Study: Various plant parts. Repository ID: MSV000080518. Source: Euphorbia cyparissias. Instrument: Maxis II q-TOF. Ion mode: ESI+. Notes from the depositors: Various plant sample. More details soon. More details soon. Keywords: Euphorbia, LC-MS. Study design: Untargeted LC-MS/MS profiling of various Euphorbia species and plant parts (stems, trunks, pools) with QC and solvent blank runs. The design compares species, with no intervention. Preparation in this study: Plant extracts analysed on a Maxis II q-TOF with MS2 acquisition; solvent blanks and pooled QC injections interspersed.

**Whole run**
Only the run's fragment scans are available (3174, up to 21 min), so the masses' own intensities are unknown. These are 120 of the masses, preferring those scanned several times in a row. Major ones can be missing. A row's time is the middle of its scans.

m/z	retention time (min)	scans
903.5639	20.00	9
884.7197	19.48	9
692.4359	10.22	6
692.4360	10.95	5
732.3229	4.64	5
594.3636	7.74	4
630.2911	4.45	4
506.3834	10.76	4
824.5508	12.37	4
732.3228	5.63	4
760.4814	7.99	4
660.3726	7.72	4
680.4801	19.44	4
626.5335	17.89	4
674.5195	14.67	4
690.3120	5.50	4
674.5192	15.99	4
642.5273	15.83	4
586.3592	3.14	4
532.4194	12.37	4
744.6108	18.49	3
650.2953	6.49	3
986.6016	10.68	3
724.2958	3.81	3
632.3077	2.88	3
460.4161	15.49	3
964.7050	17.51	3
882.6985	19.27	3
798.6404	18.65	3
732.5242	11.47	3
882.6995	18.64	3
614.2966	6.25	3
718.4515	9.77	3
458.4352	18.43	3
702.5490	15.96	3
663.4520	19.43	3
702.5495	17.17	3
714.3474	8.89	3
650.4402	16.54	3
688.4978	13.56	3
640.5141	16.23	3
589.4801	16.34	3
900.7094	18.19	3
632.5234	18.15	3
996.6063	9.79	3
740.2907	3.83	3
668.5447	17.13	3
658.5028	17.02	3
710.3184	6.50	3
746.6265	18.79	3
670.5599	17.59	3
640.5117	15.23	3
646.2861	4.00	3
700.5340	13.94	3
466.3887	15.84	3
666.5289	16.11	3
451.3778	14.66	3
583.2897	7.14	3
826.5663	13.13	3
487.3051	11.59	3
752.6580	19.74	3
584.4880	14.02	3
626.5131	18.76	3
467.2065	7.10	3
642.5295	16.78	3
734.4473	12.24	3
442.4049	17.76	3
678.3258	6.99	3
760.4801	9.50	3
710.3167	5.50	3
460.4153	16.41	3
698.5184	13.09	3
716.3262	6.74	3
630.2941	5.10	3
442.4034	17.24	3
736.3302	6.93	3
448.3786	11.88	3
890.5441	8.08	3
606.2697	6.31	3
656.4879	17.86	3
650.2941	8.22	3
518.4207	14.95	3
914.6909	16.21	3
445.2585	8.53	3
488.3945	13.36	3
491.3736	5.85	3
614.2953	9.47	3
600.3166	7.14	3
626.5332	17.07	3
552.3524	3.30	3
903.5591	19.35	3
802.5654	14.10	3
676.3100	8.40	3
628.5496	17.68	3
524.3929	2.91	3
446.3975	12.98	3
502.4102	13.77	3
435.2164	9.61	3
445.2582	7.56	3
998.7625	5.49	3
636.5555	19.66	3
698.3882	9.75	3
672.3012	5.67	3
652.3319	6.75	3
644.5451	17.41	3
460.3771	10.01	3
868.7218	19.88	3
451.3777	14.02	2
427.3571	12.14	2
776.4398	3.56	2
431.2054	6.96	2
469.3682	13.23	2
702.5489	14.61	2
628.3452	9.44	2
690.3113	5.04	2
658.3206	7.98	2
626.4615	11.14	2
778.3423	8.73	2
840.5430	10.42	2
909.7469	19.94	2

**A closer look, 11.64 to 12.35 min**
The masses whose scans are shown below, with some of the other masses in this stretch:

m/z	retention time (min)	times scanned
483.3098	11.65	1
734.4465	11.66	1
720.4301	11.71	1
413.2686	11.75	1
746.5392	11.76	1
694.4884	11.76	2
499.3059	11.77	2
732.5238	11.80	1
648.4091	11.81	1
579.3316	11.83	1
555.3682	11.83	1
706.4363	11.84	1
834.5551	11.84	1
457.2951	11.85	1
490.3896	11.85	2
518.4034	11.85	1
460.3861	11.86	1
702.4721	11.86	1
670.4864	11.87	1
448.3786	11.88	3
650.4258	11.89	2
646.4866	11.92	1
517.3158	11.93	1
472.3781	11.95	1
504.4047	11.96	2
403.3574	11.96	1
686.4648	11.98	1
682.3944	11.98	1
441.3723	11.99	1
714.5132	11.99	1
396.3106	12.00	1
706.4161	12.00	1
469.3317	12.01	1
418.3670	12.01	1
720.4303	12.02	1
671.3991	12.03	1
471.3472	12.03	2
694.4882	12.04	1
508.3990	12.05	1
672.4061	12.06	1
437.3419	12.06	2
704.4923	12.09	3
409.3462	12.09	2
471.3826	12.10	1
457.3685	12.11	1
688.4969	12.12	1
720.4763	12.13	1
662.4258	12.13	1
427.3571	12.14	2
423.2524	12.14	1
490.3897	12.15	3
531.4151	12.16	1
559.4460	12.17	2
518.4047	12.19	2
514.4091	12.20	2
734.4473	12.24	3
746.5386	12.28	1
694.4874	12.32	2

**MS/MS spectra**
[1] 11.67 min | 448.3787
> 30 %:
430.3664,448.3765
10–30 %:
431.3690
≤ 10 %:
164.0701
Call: Composition C28H50NO3+; not identified further.
Annotated peaks: m/z 430.3664 C28H48NO2+ (loss of H2O); m/z 448.3765 C28H50NO3+ (precursor)

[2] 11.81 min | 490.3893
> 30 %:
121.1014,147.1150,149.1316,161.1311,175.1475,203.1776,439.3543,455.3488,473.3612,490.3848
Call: Composition C30H52NO4+; not identified further.
Annotated peaks: m/z 147.1150 C11H15+; m/z 149.1316 C11H17+; m/z 161.1311 C12H17+; m/z 175.1475 C13H19+; m/z 203.1776 C15H23+; m/z 455.3488 C30H47O3+ (loss of H2O + NH3); m/z 473.3612 C30H49O4+ (loss of NH3); m/z 490.3848 C30H52NO4+ (precursor)

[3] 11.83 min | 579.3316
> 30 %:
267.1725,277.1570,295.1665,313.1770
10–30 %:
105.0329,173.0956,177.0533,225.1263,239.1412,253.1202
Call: Tentative composition C35H47O7+.
Annotated peaks: m/z 105.0329 C7H5O+; m/z 173.0956 C12H13O+; m/z 177.0533 C10H9O3+; m/z 225.1263 C16H17O+; m/z 239.1412 C17H19O+; m/z 253.1202 C17H17O2+; m/z 267.1725 C19H23O+; m/z 277.1570 C20H21O+; m/z 295.1665 C20H23O2+; m/z 313.1770 C20H25O3+

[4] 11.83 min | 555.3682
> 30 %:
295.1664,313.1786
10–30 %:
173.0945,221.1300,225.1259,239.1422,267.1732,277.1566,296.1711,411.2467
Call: Tentative composition C34H51O6+.
Annotated peaks: m/z 173.0945 C12H13O+; m/z 221.1300 C17H17+; m/z 225.1259 C16H17O+; m/z 239.1422 C17H19O+; m/z 267.1732 C19H23O+; m/z 277.1566 C20H21O+; m/z 295.1664 C20H23O2+; m/z 313.1786 C20H25O3+

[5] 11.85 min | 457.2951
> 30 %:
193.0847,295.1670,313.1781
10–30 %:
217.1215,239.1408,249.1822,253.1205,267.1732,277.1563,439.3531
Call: Composition C28H41O5+; not identified further.
Annotated peaks: m/z 193.0847 C11H13O3+; m/z 217.1215 C14H17O2+; m/z 239.1408 C17H19O+; m/z 249.1822 C16H25O2+; m/z 253.1205 C17H17O2+; m/z 267.1732 C19H23O+; m/z 295.1670 C20H23O2+; m/z 313.1781 C20H25O3+

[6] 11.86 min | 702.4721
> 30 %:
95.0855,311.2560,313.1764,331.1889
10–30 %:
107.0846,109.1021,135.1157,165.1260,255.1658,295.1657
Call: Small ions: 109.1021 C8H13+. Formula: undetermined. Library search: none.

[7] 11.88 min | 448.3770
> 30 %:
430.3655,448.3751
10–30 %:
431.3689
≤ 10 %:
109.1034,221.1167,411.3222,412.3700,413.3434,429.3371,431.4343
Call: Composition C28H50NO3+; not identified further.
Annotated peaks: m/z 430.3655 C28H48NO2+ (loss of H2O); m/z 448.3751 C28H50NO3+ (precursor)

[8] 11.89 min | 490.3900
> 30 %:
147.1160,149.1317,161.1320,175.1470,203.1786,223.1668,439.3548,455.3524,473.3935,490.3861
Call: C30H52NO4+; most likely C30H48O4 as [M+NH4]+. No structure assigned.
Annotated peaks: m/z 147.1160 C11H15+; m/z 149.1317 C11H17+; m/z 161.1320 C12H17+; m/z 175.1470 C13H19+; m/z 203.1786 C15H23+; m/z 223.1668 C14H23O2+; m/z 455.3524 C30H47O3+ (loss of H2O + NH3); m/z 490.3861 C30H52NO4+ (precursor)

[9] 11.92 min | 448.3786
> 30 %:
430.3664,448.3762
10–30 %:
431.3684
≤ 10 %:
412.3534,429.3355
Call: Composition C28H50NO3+; not identified further.
Annotated peaks: m/z 430.3664 C28H48NO2+ (loss of H2O); m/z 448.3762 C28H50NO3+ (precursor)

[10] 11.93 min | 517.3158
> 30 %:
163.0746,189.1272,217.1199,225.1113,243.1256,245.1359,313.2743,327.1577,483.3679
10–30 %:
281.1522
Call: Tentative composition C30H45O7+.
Annotated peaks: m/z 163.0746 C10H11O2+; m/z 189.1272 C13H17O+; m/z 217.1199 C14H17O2+; m/z 225.1113 C12H17O4+; m/z 245.1359 C12H21O5+; m/z 281.1522 C19H21O2+; m/z 313.2743 C19H37O3+; m/z 327.1577 C20H23O4+

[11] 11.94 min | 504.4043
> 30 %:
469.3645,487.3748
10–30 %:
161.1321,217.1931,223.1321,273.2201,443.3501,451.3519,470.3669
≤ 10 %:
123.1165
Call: C31H54NO4+; most likely C31H50O4 as [M+NH4]+. No structure assigned.
Annotated peaks: m/z 123.1165 C9H15+; m/z 161.1321 C12H17+; m/z 217.1931 C16H25+; m/z 223.1321 C13H19O3+; m/z 273.2201 C19H29O+; m/z 443.3501 C29H47O3+ (loss of C2H7NO); m/z 451.3519 C31H47O2+ (loss of 2 H2O + NH3); m/z 469.3645 C31H49O3+ (loss of H2O + NH3); m/z 487.3748 C31H51O4+ (loss of NH3)

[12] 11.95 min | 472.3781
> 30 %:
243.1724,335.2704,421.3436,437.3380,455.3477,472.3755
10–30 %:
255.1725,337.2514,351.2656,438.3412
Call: C30H50NO3+; most likely C30H46O3 as [M+NH4]+. No structure assigned.
Annotated peaks: m/z 243.1724 C17H23O+; m/z 255.1725 C18H23O+; m/z 437.3380 C30H45O2+ (loss of H2O + NH3); m/z 455.3477 C30H47O3+ (loss of NH3); m/z 472.3755 C30H50NO3+ (precursor)

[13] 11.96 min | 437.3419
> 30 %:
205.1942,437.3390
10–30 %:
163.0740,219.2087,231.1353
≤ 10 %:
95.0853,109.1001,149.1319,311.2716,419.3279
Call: Composition C30H45O2+; not identified further.
Annotated peaks: m/z 95.0853 C7H11+; m/z 109.1001 C8H13+; m/z 149.1319 C11H17+; m/z 163.0740 C10H11O2+; m/z 205.1942 C15H25+; m/z 219.2087 C16H27+; m/z 231.1353 C15H19O2+; m/z 311.2716 C23H35+; m/z 419.3279 C30H43O+ (loss of H2O); m/z 437.3390 C30H45O2+ (precursor)

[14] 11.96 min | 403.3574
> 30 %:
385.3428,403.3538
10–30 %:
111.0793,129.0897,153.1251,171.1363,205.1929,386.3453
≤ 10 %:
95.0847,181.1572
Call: C27H47O2+; most likely C27H46O2 as [M+H]+. No structure assigned.
Annotated peaks: m/z 95.0847 C7H11+; m/z 111.0793 C7H11O+; m/z 129.0897 C7H13O2+; m/z 171.1363 C10H19O2+; m/z 181.1572 C12H21O+; m/z 205.1929 C15H25+; m/z 385.3428 C27H45O+ (loss of H2O); m/z 403.3538 C27H47O2+ (precursor)

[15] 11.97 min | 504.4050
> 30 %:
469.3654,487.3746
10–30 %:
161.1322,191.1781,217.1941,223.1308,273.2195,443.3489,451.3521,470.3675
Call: Composition C31H54NO4+; not identified further.
Annotated peaks: m/z 161.1322 C12H17+; m/z 191.1781 C14H23+; m/z 217.1941 C16H25+; m/z 223.1308 C13H19O3+; m/z 273.2195 C19H29O+; m/z 443.3489 C29H47O3+ (loss of C2H7NO); m/z 451.3521 C31H47O2+ (loss of 2 H2O + NH3); m/z 469.3654 C31H49O3+ (loss of H2O + NH3); m/z 487.3746 C31H51O4+ (loss of NH3)

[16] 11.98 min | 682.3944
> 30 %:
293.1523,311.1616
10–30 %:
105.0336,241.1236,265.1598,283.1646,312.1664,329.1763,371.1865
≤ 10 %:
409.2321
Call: Composition C39H56NO9+; not identified further. Class: Prenol lipids.
Annotated peaks: m/z 105.0336 C7H5O+; m/z 241.1236 C16H17O2+; m/z 265.1598 C19H21O+; m/z 293.1523 C20H21O2+; m/z 311.1616 C20H23O3+; m/z 371.1865 C22H27O5+; m/z 409.2321 C26H33O4+

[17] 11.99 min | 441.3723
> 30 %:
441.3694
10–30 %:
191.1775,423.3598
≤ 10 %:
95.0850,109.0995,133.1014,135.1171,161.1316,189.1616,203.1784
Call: Composition C30H49O2+; not identified further.
Annotated peaks: m/z 95.0850 C7H11+; m/z 109.0995 C8H13+; m/z 135.1171 C10H15+; m/z 161.1316 C12H17+; m/z 189.1616 C14H21+; m/z 191.1775 C14H23+; m/z 203.1784 C15H23+; m/z 423.3598 C30H47O+ (loss of H2O); m/z 441.3694 C30H49O2+ (precursor)

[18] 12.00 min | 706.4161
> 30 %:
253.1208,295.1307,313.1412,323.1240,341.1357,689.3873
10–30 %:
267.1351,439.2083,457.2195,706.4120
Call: Losses from the precursor: NH3 to 689.3873. Candidate ion formulas, none certain: C38H60NO11+ 0.43; C44H56N3O5+ 0.10. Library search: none.

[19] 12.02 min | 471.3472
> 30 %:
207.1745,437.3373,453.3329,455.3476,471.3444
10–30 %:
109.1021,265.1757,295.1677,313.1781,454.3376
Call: C30H47O4+; most likely C30H46O4 as [M+H]+. No structure assigned.
Annotated peaks: m/z 109.1021 C8H13+; m/z 207.1745 C14H23O+; m/z 313.1781 C20H25O3+; m/z 453.3329 C30H45O3+ (loss of H2O); m/z 471.3444 C30H47O4+ (precursor)

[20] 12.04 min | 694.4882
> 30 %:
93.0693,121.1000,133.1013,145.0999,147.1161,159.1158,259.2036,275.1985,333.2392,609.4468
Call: Candidate ion formulas, none certain: C39H68NO9+ 0.27. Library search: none.

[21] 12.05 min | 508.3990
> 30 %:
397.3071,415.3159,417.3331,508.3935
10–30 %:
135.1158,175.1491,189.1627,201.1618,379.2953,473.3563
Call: Tentative composition C30H54NO5+.
Annotated peaks: m/z 135.1158 C10H15+; m/z 175.1491 C13H19+; m/z 189.1627 C14H21+; m/z 201.1618 C15H21+; m/z 379.2953 C27H39O+; m/z 397.3071 C27H41O2+; m/z 415.3159 C27H43O3+; m/z 417.3331 C27H45O3+ (loss of C3H9NO2); m/z 473.3563 C30H49O4+ (loss of H2O + NH3); m/z 508.3935 C30H54NO5+ (precursor)

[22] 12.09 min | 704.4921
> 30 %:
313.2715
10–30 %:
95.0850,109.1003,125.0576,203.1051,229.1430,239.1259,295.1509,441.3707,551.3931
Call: C37H70NO11+; most likely C37H66O11 as [M+NH4]+. No structure assigned. A better scan would help confirm this.
Annotated peaks: m/z 95.0850 C7H11+; m/z 109.1003 C8H13+; m/z 125.0576 C7H9O2+; m/z 203.1051 C13H15O2+; m/z 229.1430 C12H21O4+; m/z 239.1259 C13H19O4+; m/z 313.2715 C19H37O3+

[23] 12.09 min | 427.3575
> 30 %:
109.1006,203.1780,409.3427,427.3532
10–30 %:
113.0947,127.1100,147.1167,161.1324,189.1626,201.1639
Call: C29H47O2+; most likely C29H46O2 as [M+H]+. No structure assigned.
Annotated peaks: m/z 109.1006 C8H13+; m/z 113.0947 C7H13O+; m/z 127.1100 C8H15O+; m/z 147.1167 C11H15+; m/z 161.1324 C12H17+; m/z 189.1626 C14H21+; m/z 201.1639 C15H21+; m/z 203.1780 C15H23+; m/z 409.3427 C29H45O+ (loss of H2O); m/z 427.3532 C29H47O2+ (precursor)

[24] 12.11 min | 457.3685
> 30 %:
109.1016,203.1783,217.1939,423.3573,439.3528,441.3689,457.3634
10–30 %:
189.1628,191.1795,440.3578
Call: Composition C30H49O3+; not identified further.
Annotated peaks: m/z 109.1016 C8H13+; m/z 189.1628 C14H21+; m/z 191.1795 C14H23+; m/z 203.1783 C15H23+; m/z 217.1939 C16H25+; m/z 439.3528 C30H47O2+ (loss of H2O); m/z 457.3634 C30H49O3+ (precursor)

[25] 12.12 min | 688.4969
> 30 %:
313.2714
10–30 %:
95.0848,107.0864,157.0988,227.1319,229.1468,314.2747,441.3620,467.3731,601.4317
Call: Small ions: 107.0864 C8H11+. Formula: undetermined. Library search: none.

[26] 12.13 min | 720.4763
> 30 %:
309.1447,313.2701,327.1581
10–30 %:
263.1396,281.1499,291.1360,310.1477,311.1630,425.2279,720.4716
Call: Candidate ion formulas, none certain: C37H71NO10P+ 0.12. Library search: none.

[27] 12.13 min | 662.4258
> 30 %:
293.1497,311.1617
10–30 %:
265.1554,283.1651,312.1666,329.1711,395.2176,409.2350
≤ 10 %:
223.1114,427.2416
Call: Tentative composition C37H60NO9+.
Annotated peaks: m/z 223.1114 C16H15O+; m/z 265.1554 C19H21O+; m/z 293.1497 C20H21O2+; m/z 311.1617 C20H23O3+; m/z 329.1711 C20H25O4+

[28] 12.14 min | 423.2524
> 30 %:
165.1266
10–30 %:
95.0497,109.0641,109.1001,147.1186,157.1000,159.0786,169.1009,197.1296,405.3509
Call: Tentative composition C27H35O4+.
Annotated peaks: m/z 95.0497 C6H7O+; m/z 109.0641 C7H9O+; m/z 109.1001 C8H13+; m/z 157.1000 C12H13+; m/z 159.0786 C11H11O+; m/z 165.1266 C11H17O+; m/z 169.1009 C13H13+

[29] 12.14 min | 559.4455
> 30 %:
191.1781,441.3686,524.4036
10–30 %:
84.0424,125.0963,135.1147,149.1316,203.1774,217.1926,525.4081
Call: C34H59N2O4+; most likely C34H55NO4 as [M+NH4]+. No structure assigned.
Annotated peaks: m/z 84.0424 C4H6NO+; m/z 125.0963 C8H13O+; m/z 135.1147 C10H15+; m/z 149.1316 C11H17+; m/z 191.1781 C14H23+; m/z 524.4036 C34H54NO3+ (loss of H2O + NH3)

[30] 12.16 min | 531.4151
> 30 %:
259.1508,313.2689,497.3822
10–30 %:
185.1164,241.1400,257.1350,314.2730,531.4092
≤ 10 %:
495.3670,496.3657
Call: Tentative composition C32H55N2O4+. This ion alone may not settle the call. Much of the strong signal is not assigned to this ion.

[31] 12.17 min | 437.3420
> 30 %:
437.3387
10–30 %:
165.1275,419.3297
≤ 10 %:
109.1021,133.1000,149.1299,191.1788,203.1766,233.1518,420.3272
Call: Tentative composition C30H45O2+.
Annotated peaks: m/z 109.1021 C8H13+; m/z 165.1275 C11H17O+; m/z 191.1788 C14H23+; m/z 203.1766 C15H23+; m/z 233.1518 C15H21O2+; m/z 419.3297 C30H43O+ (loss of H2O); m/z 437.3387 C30H45O2+ (precursor)

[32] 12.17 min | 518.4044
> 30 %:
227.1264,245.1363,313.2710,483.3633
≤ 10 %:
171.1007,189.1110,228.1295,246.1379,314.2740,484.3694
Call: Tentative composition C28H56NO7+.
Annotated peaks: m/z 171.1007 C9H15O3+; m/z 189.1110 C9H17O4+; m/z 227.1264 C12H19O4+; m/z 245.1363 C12H21O5+; m/z 313.2710 C19H37O3+; m/z 483.3633 C28H51O6+ (loss of H2O + NH3)

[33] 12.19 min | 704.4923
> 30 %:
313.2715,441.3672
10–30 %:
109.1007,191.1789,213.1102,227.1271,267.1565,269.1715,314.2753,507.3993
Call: C37H70NO11+; most likely C37H66O11 as [M+NH4]+. No structure assigned. A better scan would help confirm this.
Annotated peaks: m/z 109.1007 C8H13+; m/z 191.1789 C14H23+; m/z 213.1102 C11H17O4+; m/z 227.1271 C12H19O4+; m/z 267.1565 C15H23O4+; m/z 269.1715 C15H25O4+; m/z 313.2715 C19H37O3+; m/z 507.3993 C31H55O5+

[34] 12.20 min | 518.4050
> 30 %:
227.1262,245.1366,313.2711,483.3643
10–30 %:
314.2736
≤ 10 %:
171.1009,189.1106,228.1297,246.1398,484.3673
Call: Tentative composition C28H56NO7+.
Annotated peaks: m/z 171.1009 C9H15O3+; m/z 189.1106 C9H17O4+; m/z 227.1262 C12H19O4+; m/z 245.1366 C12H21O5+; m/z 313.2711 C19H37O3+; m/z 483.3643 C28H51O6+ (loss of H2O + NH3)

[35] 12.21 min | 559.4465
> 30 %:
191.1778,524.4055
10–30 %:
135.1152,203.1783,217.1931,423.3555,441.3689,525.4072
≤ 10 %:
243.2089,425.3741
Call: C34H59N2O4+; most likely C34H55NO4 as [M+NH4]+. No structure assigned.
Annotated peaks: m/z 135.1152 C10H15+; m/z 191.1778 C14H23+; m/z 203.1783 C15H23+; m/z 423.3555 C25H47N2O3+; m/z 524.4055 C34H54NO3+ (loss of H2O + NH3)

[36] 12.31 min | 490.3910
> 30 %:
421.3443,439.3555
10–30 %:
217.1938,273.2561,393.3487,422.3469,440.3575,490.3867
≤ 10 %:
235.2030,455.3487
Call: Tentative composition C30H52NO4+.

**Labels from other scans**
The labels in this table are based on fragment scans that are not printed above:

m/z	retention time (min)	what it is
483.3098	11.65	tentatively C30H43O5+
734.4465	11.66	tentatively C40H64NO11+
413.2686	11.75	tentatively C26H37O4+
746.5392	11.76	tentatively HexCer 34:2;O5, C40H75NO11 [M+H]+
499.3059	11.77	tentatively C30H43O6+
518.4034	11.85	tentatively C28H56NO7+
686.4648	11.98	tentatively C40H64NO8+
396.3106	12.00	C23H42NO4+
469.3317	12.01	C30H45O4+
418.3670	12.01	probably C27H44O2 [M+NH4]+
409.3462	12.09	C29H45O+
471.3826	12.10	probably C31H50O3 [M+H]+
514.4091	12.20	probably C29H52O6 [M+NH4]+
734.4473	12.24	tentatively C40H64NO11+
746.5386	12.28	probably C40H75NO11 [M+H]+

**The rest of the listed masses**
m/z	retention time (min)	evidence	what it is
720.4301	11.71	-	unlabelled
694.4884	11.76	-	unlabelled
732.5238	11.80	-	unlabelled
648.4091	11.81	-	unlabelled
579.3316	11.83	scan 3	tentatively C35H47O7+
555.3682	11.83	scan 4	tentatively C34H51O6+
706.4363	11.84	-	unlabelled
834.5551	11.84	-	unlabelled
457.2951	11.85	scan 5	C28H41O5+
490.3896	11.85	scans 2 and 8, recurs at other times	probably C30H48O4 [M+NH4]+ (perhaps background, or a peak's tail)
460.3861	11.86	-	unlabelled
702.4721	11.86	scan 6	unlabelled
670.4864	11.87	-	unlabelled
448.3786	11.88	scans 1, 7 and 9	C28H50NO3+
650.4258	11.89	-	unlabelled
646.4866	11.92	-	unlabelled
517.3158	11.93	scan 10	tentatively C30H45O7+
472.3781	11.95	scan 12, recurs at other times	probably C30H46O3 [M+NH4]+ (perhaps background, or a peak's tail)
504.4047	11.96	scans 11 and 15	probably C31H50O4 [M+NH4]+
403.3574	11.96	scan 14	probably C27H46O2 [M+H]+
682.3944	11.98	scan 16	C39H56NO9+
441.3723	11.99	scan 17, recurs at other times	C30H49O2+ (perhaps background, or a peak's tail)
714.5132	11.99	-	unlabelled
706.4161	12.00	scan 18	unlabelled
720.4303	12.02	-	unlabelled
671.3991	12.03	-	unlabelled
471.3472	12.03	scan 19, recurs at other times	probably C30H46O4 [M+H]+ (perhaps background, or a peak's tail)
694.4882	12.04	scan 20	unlabelled
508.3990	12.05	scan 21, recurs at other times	tentatively C30H54NO5+ (perhaps background, or a peak's tail)
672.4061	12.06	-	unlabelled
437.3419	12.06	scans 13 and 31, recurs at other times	C30H45O2+ (perhaps background, or a peak's tail)
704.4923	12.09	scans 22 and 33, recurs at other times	probably C37H66O11 [M+NH4]+ (perhaps background, or a peak's tail)
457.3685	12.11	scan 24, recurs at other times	C30H49O3+ (perhaps background, or a peak's tail)
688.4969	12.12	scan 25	unlabelled
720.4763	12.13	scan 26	unlabelled
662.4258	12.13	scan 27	tentatively C37H60NO9+
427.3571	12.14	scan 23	probably C29H46O2 [M+H]+
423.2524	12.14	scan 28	tentatively C27H35O4+
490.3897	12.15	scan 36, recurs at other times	tentatively C30H52NO4+ (perhaps background, or a peak's tail)
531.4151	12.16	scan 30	tentatively C32H55N2O4+ (the spectrum may be mixed)
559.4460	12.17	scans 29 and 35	probably C34H55NO4 [M+NH4]+
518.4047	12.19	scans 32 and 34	tentatively C28H56NO7+
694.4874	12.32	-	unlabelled